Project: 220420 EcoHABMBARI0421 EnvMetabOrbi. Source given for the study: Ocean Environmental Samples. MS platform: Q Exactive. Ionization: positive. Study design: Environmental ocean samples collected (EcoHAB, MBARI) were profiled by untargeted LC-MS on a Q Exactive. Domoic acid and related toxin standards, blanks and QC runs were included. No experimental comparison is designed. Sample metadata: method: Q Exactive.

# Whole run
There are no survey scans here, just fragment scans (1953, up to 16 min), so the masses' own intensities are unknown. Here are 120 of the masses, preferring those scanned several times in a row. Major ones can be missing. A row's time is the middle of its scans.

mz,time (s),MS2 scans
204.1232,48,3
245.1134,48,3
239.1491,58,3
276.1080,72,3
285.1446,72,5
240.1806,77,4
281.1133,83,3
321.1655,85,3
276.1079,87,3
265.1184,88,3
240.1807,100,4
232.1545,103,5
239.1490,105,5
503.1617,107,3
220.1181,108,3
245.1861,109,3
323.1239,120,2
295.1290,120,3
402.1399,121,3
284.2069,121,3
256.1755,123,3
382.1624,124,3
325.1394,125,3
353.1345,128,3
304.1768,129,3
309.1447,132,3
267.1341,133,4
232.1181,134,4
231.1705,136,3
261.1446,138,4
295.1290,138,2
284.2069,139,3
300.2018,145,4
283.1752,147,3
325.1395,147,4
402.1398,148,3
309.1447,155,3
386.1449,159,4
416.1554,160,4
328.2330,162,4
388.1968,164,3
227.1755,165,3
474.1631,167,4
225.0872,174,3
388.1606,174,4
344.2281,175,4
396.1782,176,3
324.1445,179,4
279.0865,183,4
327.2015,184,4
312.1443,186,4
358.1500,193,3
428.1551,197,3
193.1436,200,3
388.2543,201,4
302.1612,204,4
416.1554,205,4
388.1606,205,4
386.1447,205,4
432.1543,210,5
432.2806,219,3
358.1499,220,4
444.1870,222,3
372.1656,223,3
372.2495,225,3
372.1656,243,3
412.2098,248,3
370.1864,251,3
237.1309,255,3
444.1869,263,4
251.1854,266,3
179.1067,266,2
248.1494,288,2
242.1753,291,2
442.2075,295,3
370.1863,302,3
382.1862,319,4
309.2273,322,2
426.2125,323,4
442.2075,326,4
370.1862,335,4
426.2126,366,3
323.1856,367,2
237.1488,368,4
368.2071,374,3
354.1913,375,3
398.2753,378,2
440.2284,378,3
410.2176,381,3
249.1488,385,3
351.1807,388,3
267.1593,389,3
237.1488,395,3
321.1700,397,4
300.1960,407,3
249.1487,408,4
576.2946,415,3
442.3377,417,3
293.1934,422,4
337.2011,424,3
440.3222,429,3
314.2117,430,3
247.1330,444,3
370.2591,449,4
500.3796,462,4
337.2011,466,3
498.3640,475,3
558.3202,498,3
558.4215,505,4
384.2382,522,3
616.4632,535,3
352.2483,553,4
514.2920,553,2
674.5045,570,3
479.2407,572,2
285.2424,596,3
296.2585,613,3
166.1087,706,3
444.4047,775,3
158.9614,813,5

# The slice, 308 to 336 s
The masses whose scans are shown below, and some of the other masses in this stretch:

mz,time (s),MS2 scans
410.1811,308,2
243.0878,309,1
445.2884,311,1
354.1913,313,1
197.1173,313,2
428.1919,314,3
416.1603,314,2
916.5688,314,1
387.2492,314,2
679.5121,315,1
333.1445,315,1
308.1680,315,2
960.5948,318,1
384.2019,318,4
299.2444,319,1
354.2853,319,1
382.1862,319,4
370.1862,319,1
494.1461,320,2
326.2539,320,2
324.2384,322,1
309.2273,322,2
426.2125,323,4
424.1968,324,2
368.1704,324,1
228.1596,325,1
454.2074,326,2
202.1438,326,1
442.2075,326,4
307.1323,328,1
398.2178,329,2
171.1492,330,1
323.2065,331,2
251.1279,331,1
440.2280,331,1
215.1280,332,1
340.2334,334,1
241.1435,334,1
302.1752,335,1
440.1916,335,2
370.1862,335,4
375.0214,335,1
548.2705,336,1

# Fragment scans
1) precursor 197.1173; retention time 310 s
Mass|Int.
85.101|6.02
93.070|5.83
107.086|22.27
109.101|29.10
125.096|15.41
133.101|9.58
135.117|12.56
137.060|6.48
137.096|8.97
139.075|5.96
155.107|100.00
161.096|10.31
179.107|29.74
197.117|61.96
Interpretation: Ion formula C11H17O3+; adduct and structure open. Confidence 1.00.
Fragment ions:
- 197.117 C11H17O3+ precursor
- 179.107 C11H15O2+ (loss of H2O)
- 161.096 C11H13O+ (loss of 2 H2O)
- 155.107 C9H15O2+ (loss of C2H2O)
- 139.075 C8H11O2+ (loss of C3H6O)
- 137.096 C9H13O+ (loss of C2H4O2)
- 137.060 C8H9O2+ (loss of C3H8O)
- 135.117 C10H15+ (loss of CH2O3)
- 133.101 C10H13+ (loss of CH2O2 + H2O)
- 125.096 C8H13O+ (loss of C3H4O2)
- 109.101 C8H13+ (loss of C3H4O3)
- 107.086 C8H11+ (loss of C3H6O3)
- 93.070 C7H9+ (loss of C4H8O3)
- 85.101 C6H13+ (loss of C5H4O3)

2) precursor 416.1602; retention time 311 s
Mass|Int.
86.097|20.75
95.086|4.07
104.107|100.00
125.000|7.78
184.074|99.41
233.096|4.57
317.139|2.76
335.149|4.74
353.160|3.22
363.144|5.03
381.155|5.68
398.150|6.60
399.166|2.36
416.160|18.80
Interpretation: Fragments with one fitting formula: 104.107 C5H14NO+, 86.097 C5H12N+. Formula candidates: C15H32NO8P2+ 0.09. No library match.

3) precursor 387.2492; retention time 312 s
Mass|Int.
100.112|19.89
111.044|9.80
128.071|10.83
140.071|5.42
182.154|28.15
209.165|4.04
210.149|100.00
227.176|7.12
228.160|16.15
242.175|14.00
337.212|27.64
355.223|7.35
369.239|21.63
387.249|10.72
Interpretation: Ion C19H35N2O6+, likely [M+H]+ of C19H34N2O6; structure open. Confidence 1.00.
Fragment ions:
- 387.249 C19H35N2O6+ precursor
- 369.239 C19H33N2O5+ (loss of H2O)
- 355.223 C18H31N2O5+ (loss of CH4O)
- 337.212 C18H29N2O4+
- 242.175 C13H24NO3+ (loss of C6H11NO3)
- 228.160 C12H22NO3+ (loss of C7H13NO3)
- 227.176 C12H23N2O2+ (loss of C7H12O4)
- 210.149 C12H20NO2+ (loss of C7H15NO4)
- 209.165 C12H21N2O+ (loss of C7H14O5)
- 182.154 C11H20NO+
- 140.071 C7H10NO2+
- 128.071 C6H10NO2+
- 111.044 C6H7O2+
- 100.112 C6H14N+

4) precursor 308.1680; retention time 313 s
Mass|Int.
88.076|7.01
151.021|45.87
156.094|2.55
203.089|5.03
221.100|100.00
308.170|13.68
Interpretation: Ion formula C17H26NO2S+; adduct and structure open. Confidence 0.97.
Fragment ions:
- 308.170 C17H26NO2S+ precursor
- 221.100 C13H17OS+ (loss of C4H9NO)
- 203.089 C13H15S+ (loss of C4H11NO2)
- 151.021 C8H7OS+ (loss of C9H19NO)
- 88.076 C4H10NO+

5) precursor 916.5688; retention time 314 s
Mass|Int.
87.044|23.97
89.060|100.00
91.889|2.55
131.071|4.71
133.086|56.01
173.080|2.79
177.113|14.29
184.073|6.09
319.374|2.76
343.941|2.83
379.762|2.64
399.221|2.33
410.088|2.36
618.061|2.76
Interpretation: [M+NH4]+ of C40H82O21, probably OCCOCCOCCOCCOCCOCCOCCOCCOCCOCCOCCOCCOCCOCCOCCOCCOCCOCCOCCOCCO. Confidence 0.76. Class: Organooxygen compounds.
Ranked candidates for C40H82O21 [M+NH4]+:
- OCCOCCOCCOCCOCCOCCOCCOCCOCCOCCOCCOCCOCCOCCOCCOCCOCCOCCOCCOCCO, p=0.76
- not listed, p=0.24
Fragment ions:
- 177.113 C8H17O4+ (piece *CCOCCOCCOCCO)
- 133.086 C6H13O3+ (piece *CCOCCOCCO)
- 131.071 C6H11O3+
- 89.060 C4H9O2+ (piece *CCOCCO)
- 87.044 C4H7O2+

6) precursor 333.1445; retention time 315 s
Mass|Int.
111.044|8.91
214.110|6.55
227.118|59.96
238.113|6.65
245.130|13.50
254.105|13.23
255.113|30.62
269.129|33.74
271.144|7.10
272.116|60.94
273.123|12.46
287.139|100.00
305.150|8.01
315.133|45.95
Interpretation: Ion C17H21N2O5+, likely [M+H]+ of C17H20N2O5; structure open. Confidence 0.95.
Fragment ions:
- 315.133 C17H19N2O4+ (loss of H2O)
- 305.150 C16H21N2O4+ (loss of CO)
- 287.139 C16H19N2O3+ (loss of CH2O2)
- 273.123 C15H17N2O3+ (loss of C2H4O2)
- 272.116 C15H16N2O3+•
- 271.144 C16H19N2O2+ (loss of CH2O3)
- 269.129 C16H17N2O2+ (loss of CH2O2 + H2O)
- 255.113 C15H15N2O2+ (loss of C2H6O3)
- 254.105 C15H14N2O2+•
- 245.130 C14H17N2O2+ (loss of C3H4O3)
- 227.118 C14H15N2O+ (loss of C3H6O4)
- 111.044 C6H7O2+

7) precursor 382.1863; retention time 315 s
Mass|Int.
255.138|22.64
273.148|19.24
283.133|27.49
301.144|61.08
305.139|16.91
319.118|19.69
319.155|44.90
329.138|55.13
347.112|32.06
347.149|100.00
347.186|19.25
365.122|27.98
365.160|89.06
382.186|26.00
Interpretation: Ion formula C19H28NO7+; adduct and structure open. Confidence 1.00.
Fragment ions:
- 382.186 C19H28NO7+ precursor
- 365.160 C19H25O7+ (loss of NH3)
- 347.149 C19H23O6+ (loss of H2O + NH3)
- 329.138 C19H21O5+ (loss of 2 H2O + NH3)
- 319.155 C18H23O5+ (loss of CH5NO2)
- 319.118 C17H19O6+
- 305.139 C17H21O5+ (loss of C2H7NO2)
- 301.144 C18H21O4+
- 283.133 C18H19O3+
- 273.148 C17H21O3+ (loss of C2H7NO4)
- 255.138 C17H19O2+

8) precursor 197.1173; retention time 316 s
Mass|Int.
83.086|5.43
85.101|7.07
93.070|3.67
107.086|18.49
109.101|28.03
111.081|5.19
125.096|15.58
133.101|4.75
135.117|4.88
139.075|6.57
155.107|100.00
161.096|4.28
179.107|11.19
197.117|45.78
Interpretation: Ion formula C11H17O3+; adduct and structure open. Confidence 1.00.
Fragment ions:
- 197.117 C11H17O3+ precursor
- 179.107 C11H15O2+ (loss of H2O)
- 161.096 C11H13O+ (loss of 2 H2O)
- 155.107 C9H15O2+ (loss of C2H2O)
- 139.075 C8H11O2+ (loss of C3H6O)
- 135.117 C10H15+ (loss of CH2O3)
- 133.101 C10H13+ (loss of CH2O2 + H2O)
- 125.096 C8H13O+ (loss of C3H4O2)
- 111.081 C7H11O+ (loss of C4H6O2)
- 109.101 C8H13+ (loss of C3H4O3)
- 107.086 C8H11+ (loss of C3H6O3)
- 85.101 C6H13+ (loss of C5H4O3)
- 83.086 C6H11+ (loss of C5H6O3)

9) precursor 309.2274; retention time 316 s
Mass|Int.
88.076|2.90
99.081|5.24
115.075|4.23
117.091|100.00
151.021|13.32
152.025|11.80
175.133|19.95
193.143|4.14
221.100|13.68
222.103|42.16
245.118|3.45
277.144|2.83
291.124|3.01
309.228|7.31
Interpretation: Ion C15H33O6+, likely [M+H]+ of C15H32O6; structure open. Confidence 0.97.
Fragment ions:
- 309.228 C15H33O6+ precursor
- 193.143 C9H21O4+ (loss of C6H12O2)
- 175.133 C9H19O3+ (loss of C6H14O3)
- 117.091 C6H13O2+ (loss of C9H20O4)
- 115.075 C6H11O2+
- 99.081 C6H11O+

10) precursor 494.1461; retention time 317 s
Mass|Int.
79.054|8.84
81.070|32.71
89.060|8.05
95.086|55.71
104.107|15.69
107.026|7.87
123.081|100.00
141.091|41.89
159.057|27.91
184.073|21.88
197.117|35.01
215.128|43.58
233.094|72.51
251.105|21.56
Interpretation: Fragments with one fitting formula: 141.091 C8H13O2+, 123.081 C8H11O+, 104.107 C5H14NO+, 95.086 C7H11+, 89.060 C4H9O2+, 81.070 C6H9+, 79.054 C6H7+. Formula: undetermined. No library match.

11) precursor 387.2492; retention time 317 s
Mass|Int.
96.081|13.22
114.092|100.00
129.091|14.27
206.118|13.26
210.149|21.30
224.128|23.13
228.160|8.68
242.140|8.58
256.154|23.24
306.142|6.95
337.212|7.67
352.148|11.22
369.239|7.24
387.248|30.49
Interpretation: Ion C19H35N2O6+, likely [M+H]+ of C19H34N2O6; structure open. Confidence 0.98.
Fragment ions:
- 387.248 C19H35N2O6+ precursor
- 369.239 C19H33N2O5+ (loss of H2O)
- 337.212 C18H29N2O4+
- 256.154 C13H22NO4+ (loss of C6H13NO2)
- 228.160 C12H22NO3+ (loss of C7H13NO3)
- 224.128 C12H18NO3+ (loss of C7H17NO3)
- 210.149 C12H20NO2+ (loss of C7H15NO4)
- 206.118 C12H16NO2+
- 129.091 C7H13O2+
- 114.092 C6H12NO+
- 96.081 C6H10N+

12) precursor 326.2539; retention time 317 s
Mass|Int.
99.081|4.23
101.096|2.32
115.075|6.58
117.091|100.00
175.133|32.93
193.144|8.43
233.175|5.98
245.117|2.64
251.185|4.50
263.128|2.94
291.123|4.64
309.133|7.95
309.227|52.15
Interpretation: Appears at about the same time as scan 9, and together they fit one molecule, C15H32O6, as [M+H]+ there and [M+NH4]+ here. [M+NH4]+ of C15H32O6; a weak lead is PPG (5), CC(O)COC(C)COC(C)COC(C)COC(C)CO or something close to it. Confidence 0.57. Class: Organooxygen compounds.
Ranked candidates for C15H32O6 [M+NH4]+:
- PPG (5), CC(O)COC(C)COC(C)COC(C)COC(C)CO, p=0.33
- OCCCOCCCOCCCOCCCOCCCO, p=0.22
- CC(O)COCC(C)OCC(C)OCC(C)OCC(C)O (in silico), p=0.06
- CC(O)COC(C)COCC(C)OCC(C)OCC(C)O, p=0.04
- CC(O)COCC(C)OC(C)COCC(C)OC(C)CO, p=0.03
- not listed, p=0.32
Fragment ions:
- 309.227 C15H33O6+ (loss of NH3)
- 251.185 C12H27O5+ (loss of C3H9NO)
- 233.175 C12H25O4+
- 193.144 C9H21O4+ (loss of C6H15NO2)
- 175.133 C9H19O3+
- 117.091 C6H13O2+
- 115.075 C6H11O2+
- 99.081 C6H11O+

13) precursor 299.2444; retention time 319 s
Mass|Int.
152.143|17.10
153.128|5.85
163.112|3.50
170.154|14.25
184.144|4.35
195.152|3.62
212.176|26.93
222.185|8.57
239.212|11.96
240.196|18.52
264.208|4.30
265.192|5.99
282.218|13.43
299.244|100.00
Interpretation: Ion C15H31N4O2+, likely [M+H]+ of C15H30N4O2; structure open. Confidence 0.95.
Fragment ions:
- 299.244 C15H31N4O2+ precursor
- 282.218 C15H28N3O2+ (loss of NH3)
- 264.208 C15H26N3O+ (loss of H2O + NH3)
- 240.196 C14H26NO2+ (loss of CH5N3)
- 239.212 C14H27N2O+ (loss of CH4N2O)
- 222.185 C14H24NO+ (loss of CH7N3O)
- 212.176 C11H22N3O+ (loss of C4H9NO)
- 184.144 C9H18N3O+ (loss of C6H13NO)
- 170.154 C10H20NO+ (loss of C5H11N3O)
- 163.112 C11H15O+
- 153.128 C10H17O+ (loss of C5H14N4O)
- 152.143 C10H18N+ (loss of C5H13N3O2)

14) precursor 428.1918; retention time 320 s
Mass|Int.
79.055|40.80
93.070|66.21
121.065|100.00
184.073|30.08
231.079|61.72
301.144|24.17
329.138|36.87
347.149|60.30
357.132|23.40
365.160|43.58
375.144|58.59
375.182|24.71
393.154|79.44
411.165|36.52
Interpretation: Neutral losses: NH3 to 411.165. Formula candidates: C20H30NO9+ 0.89. If right, neutral C20H26O9, [M+NH4]+. If C20H30NO9+: assigned ions: 411.165 C20H27O9+, 393.154 C20H25O8+, 375.144 C20H23O7+, 365.160 C19H25O7+, 347.149 C19H23O6+, 329.138 C19H21O5+, 301.144 C18H21O4+, 121.065 C8H9O+, 93.070 C7H9+, 79.055 C6H7+. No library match.

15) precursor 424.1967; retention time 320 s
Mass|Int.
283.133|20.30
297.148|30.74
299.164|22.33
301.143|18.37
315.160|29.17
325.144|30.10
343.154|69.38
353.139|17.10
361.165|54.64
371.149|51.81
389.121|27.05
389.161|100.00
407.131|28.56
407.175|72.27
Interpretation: Ion C21H30NO8+, likely [M+NH4]+ of C21H26O8; structure open. Confidence 0.90.
Fragment ions:
- 389.161 C21H25O7+ (loss of H2O + NH3)
- 371.149 C21H23O6+ (loss of 2 H2O + NH3)
- 361.165 C20H25O6+ (loss of CH5NO2)
- 353.139 C21H21O5+
- 343.154 C20H23O5+
- 325.144 C20H21O4+
- 315.160 C19H23O4+ (loss of C2H7NO4)
- 301.143 C18H21O4+ (loss of C3H9NO4)
- 299.164 C19H23O3+ (loss of C2H7NO5)
- 297.148 C19H21O3+
- 283.133 C18H19O3+

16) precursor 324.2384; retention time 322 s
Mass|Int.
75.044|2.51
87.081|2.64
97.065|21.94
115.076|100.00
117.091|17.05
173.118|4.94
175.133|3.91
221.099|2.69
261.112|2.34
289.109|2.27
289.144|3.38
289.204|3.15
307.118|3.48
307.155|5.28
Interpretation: Ion C15H34NO6+, likely [M+NH4]+ of C15H30O6; structure open. Confidence 1.00.
Fragment ions:
- 173.118 C9H17O3+
- 117.091 C6H13O2+
- 115.076 C6H11O2+
- 97.065 C6H9O+

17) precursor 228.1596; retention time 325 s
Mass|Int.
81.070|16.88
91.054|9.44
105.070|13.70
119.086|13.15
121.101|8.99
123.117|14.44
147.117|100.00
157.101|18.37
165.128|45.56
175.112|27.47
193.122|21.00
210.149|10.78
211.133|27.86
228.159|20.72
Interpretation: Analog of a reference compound (NC(CCCCCC(=O)O)CCCCC(=O)O); mass difference -18.0106, -H2O. Ion formula C12H22NO3+. Probably water lost: an anhydro form, or an in-source dehydration ion of the same compound; the site is not known. The formula is firmer than the structure.
Fragment ions:
- 228.159 C12H22NO3+ precursor
- 211.133 C12H19O3+ (loss of NH3)
- 193.122 C12H17O2+ (loss of H2O + NH3)
- 175.112 C12H15O+ (loss of 2 H2O + NH3)
- 165.128 C11H17O+ (loss of CH5NO2)
- 157.101 C12H13+
- 147.117 C11H15+
- 123.117 C9H15+ (loss of C3H7NO3)
- 121.101 C9H13+ (loss of C3H9NO3)
- 119.086 C9H11+
- 105.070 C8H9+
- 91.054 C7H7+
- 81.070 C6H9+ (loss of C6H13NO3)

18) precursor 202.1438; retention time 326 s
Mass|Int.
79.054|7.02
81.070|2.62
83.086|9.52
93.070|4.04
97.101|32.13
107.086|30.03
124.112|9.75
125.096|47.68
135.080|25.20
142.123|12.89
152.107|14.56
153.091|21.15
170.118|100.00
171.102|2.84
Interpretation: Ion C10H20NO3+, likely [M+H]+ of C10H19NO3; structure open. Confidence 0.99. Class: Fatty Acyls.
Ranked candidates for C10H19NO3 [M+H]+:
- methyl 9-amino-9-oxononanoate, COC(=O)CCCCCCCC(N)=O, p=0.42
- 10-amino-10-oxodecanoic acid, NC(=O)CCCCCCCCC(=O)O, p=0.03
- 8-amino-3,6-dimethyl-8-oxooctanoic acid, CC(CCC(C)CC(=O)O)CC(N)=O, p=0.03
- not listed, p=0.52
Fragment ions:
- 170.118 C9H16NO2+ (loss of CH4O)
- 153.091 C9H13O2+
- 152.107 C9H14NO+
- 142.123 C8H16NO+ (loss of C2H4O2)
- 135.080 C9H11O+
- 125.096 C8H13O+ (loss of C2H7NO2)
- 124.112 C8H14N+ (loss of C2H6O3)
- 107.086 C8H11+
- 97.101 C7H13+ (loss of C3H7NO3)
- 93.070 C7H9+
- 83.086 C6H11+ (loss of C4H9NO3)
- 79.054 C6H7+

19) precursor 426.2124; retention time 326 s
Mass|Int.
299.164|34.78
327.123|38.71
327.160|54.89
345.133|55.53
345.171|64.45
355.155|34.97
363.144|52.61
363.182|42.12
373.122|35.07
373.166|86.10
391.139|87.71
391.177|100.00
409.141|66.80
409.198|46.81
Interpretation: Ion C21H32NO8+, likely [M+NH4]+ of C21H28O8; structure open. Confidence 0.96.
Fragment ions:
- 363.144 C19H23O7+
- 355.155 C21H23O5+
- 345.171 C20H25O5+
- 345.133 C19H21O6+
- 327.160 C20H23O4+
- 327.123 C19H19O5+
- 299.164 C19H23O3+

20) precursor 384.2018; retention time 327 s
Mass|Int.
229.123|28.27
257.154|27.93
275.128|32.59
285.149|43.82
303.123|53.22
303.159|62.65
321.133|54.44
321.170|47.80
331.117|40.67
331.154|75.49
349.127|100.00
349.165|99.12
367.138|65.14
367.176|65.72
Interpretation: Ion C19H30NO7+, likely [M+NH4]+ of C19H26O7; structure open. Confidence 0.99.
Fragment ions:
- 367.176 C19H27O7+ (loss of NH3)
- 349.165 C19H25O6+ (loss of H2O + NH3)
- 331.154 C19H23O5+ (loss of 2 H2O + NH3)
- 321.170 C18H25O5+ (loss of CH5NO2)
- 321.133 C17H21O6+
- 303.159 C18H23O4+
- 303.123 C17H19O5+
- 285.149 C18H21O3+
- 275.128 C16H19O4+
- 257.154 C17H21O2+

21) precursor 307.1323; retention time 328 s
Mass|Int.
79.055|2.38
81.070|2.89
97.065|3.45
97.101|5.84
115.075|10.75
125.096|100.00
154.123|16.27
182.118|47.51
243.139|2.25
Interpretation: Ion C12H23N2O5S+, likely [M+H]+ of C12H22N2O5S; structure open. Confidence 0.96. Class: Carboxylic acids and derivatives.
Ranked candidates for C12H22N2O5S [M+H]+:
- CCCCCC=CC(=O)NCC(=O)NCCS(=O)(=O)O (in silico), p=0.18
- not listed, p=0.82
Fragment ions:
- 182.118 C10H16NO2+ (loss of C2H7NO3S)
- 154.123 C9H16NO+ (loss of C3H7NO4S)
- 125.096 C8H13O+ (loss of C4H10N2O4S)
- 115.075 C6H11O2+ (loss of C6H12N2O3S)
- 97.101 C7H13+

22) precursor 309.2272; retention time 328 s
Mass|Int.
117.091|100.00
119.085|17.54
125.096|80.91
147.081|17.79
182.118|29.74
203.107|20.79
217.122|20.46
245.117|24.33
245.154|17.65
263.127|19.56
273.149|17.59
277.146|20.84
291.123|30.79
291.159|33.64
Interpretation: Elutes with scan 12, and together they fit one molecule, C15H32O6, as [M+NH4]+ there and [M+H]+ here. So this ion is probably C15H33O6+.

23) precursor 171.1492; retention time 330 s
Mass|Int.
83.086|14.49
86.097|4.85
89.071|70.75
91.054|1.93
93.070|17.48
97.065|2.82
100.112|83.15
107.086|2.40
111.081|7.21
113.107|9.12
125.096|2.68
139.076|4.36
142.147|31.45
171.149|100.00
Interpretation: Ion C9H19N2O+, likely [M+H]+ of C9H18N2O; structure open. Confidence 0.95.
Fragment ions:
- 171.149 C9H19N2O+ precursor
- 113.107 C6H13N2+ (loss of C3H6O)
- 111.081 C7H11O+ (loss of C2H8N2)
- 100.112 C6H14N+ (loss of C3H5NO)
- 93.070 C7H9+
- 89.071 C3H9N2O+ (loss of C6H10)
- 86.097 C5H12N+ (loss of C4H7NO)
- 83.086 C6H11+ (loss of C3H8N2O)

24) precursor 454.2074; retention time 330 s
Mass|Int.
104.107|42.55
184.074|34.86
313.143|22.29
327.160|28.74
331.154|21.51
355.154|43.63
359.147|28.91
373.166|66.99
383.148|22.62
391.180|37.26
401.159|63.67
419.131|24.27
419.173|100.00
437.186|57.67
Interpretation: Fragments with one fitting formula: 104.107 C5H14NO+. Formula: undetermined. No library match.

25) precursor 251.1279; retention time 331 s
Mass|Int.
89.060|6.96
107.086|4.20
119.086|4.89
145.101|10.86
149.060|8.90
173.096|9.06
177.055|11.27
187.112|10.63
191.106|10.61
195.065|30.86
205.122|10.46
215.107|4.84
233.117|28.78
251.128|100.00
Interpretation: Ion C14H19O4+, likely [M+H]+ of C14H18O4; structure open. Confidence 0.93.
Fragment ions:
- 251.128 C14H19O4+ precursor
- 233.117 C14H17O3+ (loss of H2O)
- 215.107 C14H15O2+ (loss of 2 H2O)
- 205.122 C13H17O2+ (loss of CH2O2)
- 195.065 C10H11O4+ (loss of C4H8)
- 191.106 C12H15O2+ (loss of C2H4O2)
- 187.112 C13H15O+ (loss of CH2O2 + H2O)
- 177.055 C10H9O3+ (loss of C4H10O)
- 173.096 C12H13O+ (loss of C2H6O3)
- 149.060 C9H9O2+ (loss of C5H10O2)
- 145.101 C11H13+ (loss of C3H6O4)
- 119.086 C9H11+ (loss of C5H8O4)
- 107.086 C8H11+ (loss of C6H8O4)

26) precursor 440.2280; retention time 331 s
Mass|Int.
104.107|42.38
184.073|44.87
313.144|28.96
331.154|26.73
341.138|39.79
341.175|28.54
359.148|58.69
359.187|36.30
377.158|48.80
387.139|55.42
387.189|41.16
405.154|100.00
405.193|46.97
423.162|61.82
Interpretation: Fragments with one fitting formula: 104.107 C5H14NO+. Formula: undetermined. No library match.

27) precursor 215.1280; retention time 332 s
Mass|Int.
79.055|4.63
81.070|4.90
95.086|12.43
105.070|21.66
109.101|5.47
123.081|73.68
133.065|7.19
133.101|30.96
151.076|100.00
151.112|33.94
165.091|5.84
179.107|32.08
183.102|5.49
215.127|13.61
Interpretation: Ion formula C11H19O4+; adduct and structure open. Confidence 1.00.
Fragment ions:
- 215.127 C11H19O4+ precursor
- 183.102 C10H15O3+ (loss of CH4O)
- 179.107 C11H15O2+ (loss of 2 H2O)
- 165.091 C10H13O2+
- 151.112 C10H15O+ (loss of CH2O2 + H2O)
- 151.076 C9H11O2+
- 133.101 C10H13+
- 133.065 C9H9O+
- 123.081 C8H11O+ (loss of C3H8O3)
- 109.101 C8H13+ (loss of C3H6O4)
- 105.070 C8H9+
- 95.086 C7H11+ (loss of C4H8O4)
- 81.070 C6H9+ (loss of C5H10O4)
- 79.055 C6H7+ (loss of C5H12O4)

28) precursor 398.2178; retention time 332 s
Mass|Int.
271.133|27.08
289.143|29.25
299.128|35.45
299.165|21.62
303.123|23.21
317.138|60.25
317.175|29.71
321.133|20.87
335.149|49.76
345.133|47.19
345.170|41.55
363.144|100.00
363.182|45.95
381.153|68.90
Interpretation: Ion C20H32NO7+, likely [M+NH4]+ of C20H28O7; structure open. Confidence 0.96.
Fragment ions:
- 363.182 C20H27O6+ (loss of H2O + NH3)
- 345.170 C20H25O5+ (loss of 2 H2O + NH3)
- 335.149 C18H23O6+
- 321.133 C17H21O6+
- 317.175 C19H25O4+
- 317.138 C18H21O5+
- 303.123 C17H19O5+
- 299.165 C19H23O3+
- 299.128 C18H19O4+
- 289.143 C17H21O4+
- 271.133 C17H19O3+

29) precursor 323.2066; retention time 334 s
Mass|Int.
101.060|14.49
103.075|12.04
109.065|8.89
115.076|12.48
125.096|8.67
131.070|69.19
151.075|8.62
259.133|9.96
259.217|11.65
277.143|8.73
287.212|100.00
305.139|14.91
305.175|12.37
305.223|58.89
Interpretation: Best ion formula, uncertain: C15H31O7+. This scan alone may not settle the call.

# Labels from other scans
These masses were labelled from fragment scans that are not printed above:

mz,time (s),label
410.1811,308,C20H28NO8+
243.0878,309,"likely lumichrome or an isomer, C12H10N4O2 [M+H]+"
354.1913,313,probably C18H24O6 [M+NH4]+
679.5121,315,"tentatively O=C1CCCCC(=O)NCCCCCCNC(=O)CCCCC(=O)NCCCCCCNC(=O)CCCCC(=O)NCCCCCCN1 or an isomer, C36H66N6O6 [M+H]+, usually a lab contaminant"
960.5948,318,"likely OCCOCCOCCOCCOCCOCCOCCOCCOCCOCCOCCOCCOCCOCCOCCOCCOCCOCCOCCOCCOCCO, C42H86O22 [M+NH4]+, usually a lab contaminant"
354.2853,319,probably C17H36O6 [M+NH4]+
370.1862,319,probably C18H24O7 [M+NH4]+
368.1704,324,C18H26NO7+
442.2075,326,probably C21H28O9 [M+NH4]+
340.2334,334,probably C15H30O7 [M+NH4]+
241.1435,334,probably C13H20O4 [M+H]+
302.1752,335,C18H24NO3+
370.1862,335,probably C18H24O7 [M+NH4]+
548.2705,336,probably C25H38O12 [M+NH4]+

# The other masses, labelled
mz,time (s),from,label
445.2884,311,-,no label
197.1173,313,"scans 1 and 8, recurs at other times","C11H17O3+ (perhaps background, or a peak's tail)"
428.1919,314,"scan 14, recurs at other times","no label (perhaps background, or a peak's tail)"
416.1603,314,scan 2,no label
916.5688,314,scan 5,"likely OCCOCCOCCOCCOCCOCCOCCOCCOCCOCCOCCOCCOCCOCCOCCOCCOCCOCCOCCOCCO, C40H82O21 [M+NH4]+, usually a lab contaminant"
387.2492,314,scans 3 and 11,probably C19H34N2O6 [M+H]+
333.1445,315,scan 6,probably C17H20N2O5 [M+H]+
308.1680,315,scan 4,C17H26NO2S+
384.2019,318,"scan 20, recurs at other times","probably C19H26O7 [M+NH4]+ (perhaps background, or a peak's tail)"
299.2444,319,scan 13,probably C15H30N4O2 [M+H]+
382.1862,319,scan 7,C19H28NO7+
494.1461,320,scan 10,no label
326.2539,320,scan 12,"tentatively PPG (5) or an isomer, C15H32O6 [M+NH4]+, usually a lab contaminant"
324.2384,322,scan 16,probably C15H30O6 [M+NH4]+
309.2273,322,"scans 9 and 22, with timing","probably [M+H]+ of the molecule that gives 326.2539 (tentatively PPG (5) or an isomer), usually a lab contaminant"
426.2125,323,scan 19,probably C21H28O8 [M+NH4]+
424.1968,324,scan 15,probably C21H26O8 [M+NH4]+
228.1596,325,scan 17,C12H22NO3+
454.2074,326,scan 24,no label
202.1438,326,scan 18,probably C10H19NO3 [M+H]+
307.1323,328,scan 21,probably C12H22N2O5S [M+H]+
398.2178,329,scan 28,probably C20H28O7 [M+NH4]+
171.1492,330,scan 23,probably C9H18N2O [M+H]+
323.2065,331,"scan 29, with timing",probably [M+H]+ of the molecule that gives 340.2334 (C15H30O7)
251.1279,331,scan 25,probably C14H18O4 [M+H]+
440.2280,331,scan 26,no label
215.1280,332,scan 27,C11H19O4+
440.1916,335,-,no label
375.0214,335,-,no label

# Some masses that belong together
- At 320 s, 2 masses probably come from one molecule, tentatively PPG (5) or an isomer (C15H32O6), usually a lab contaminant: 326.2539 [M+NH4]+ and 309.2273 [M+H]+.
- At 334 s, 2 masses probably come from one molecule, C15H30O7: 340.2334 [M+NH4]+ and 323.2065 [M+H]+.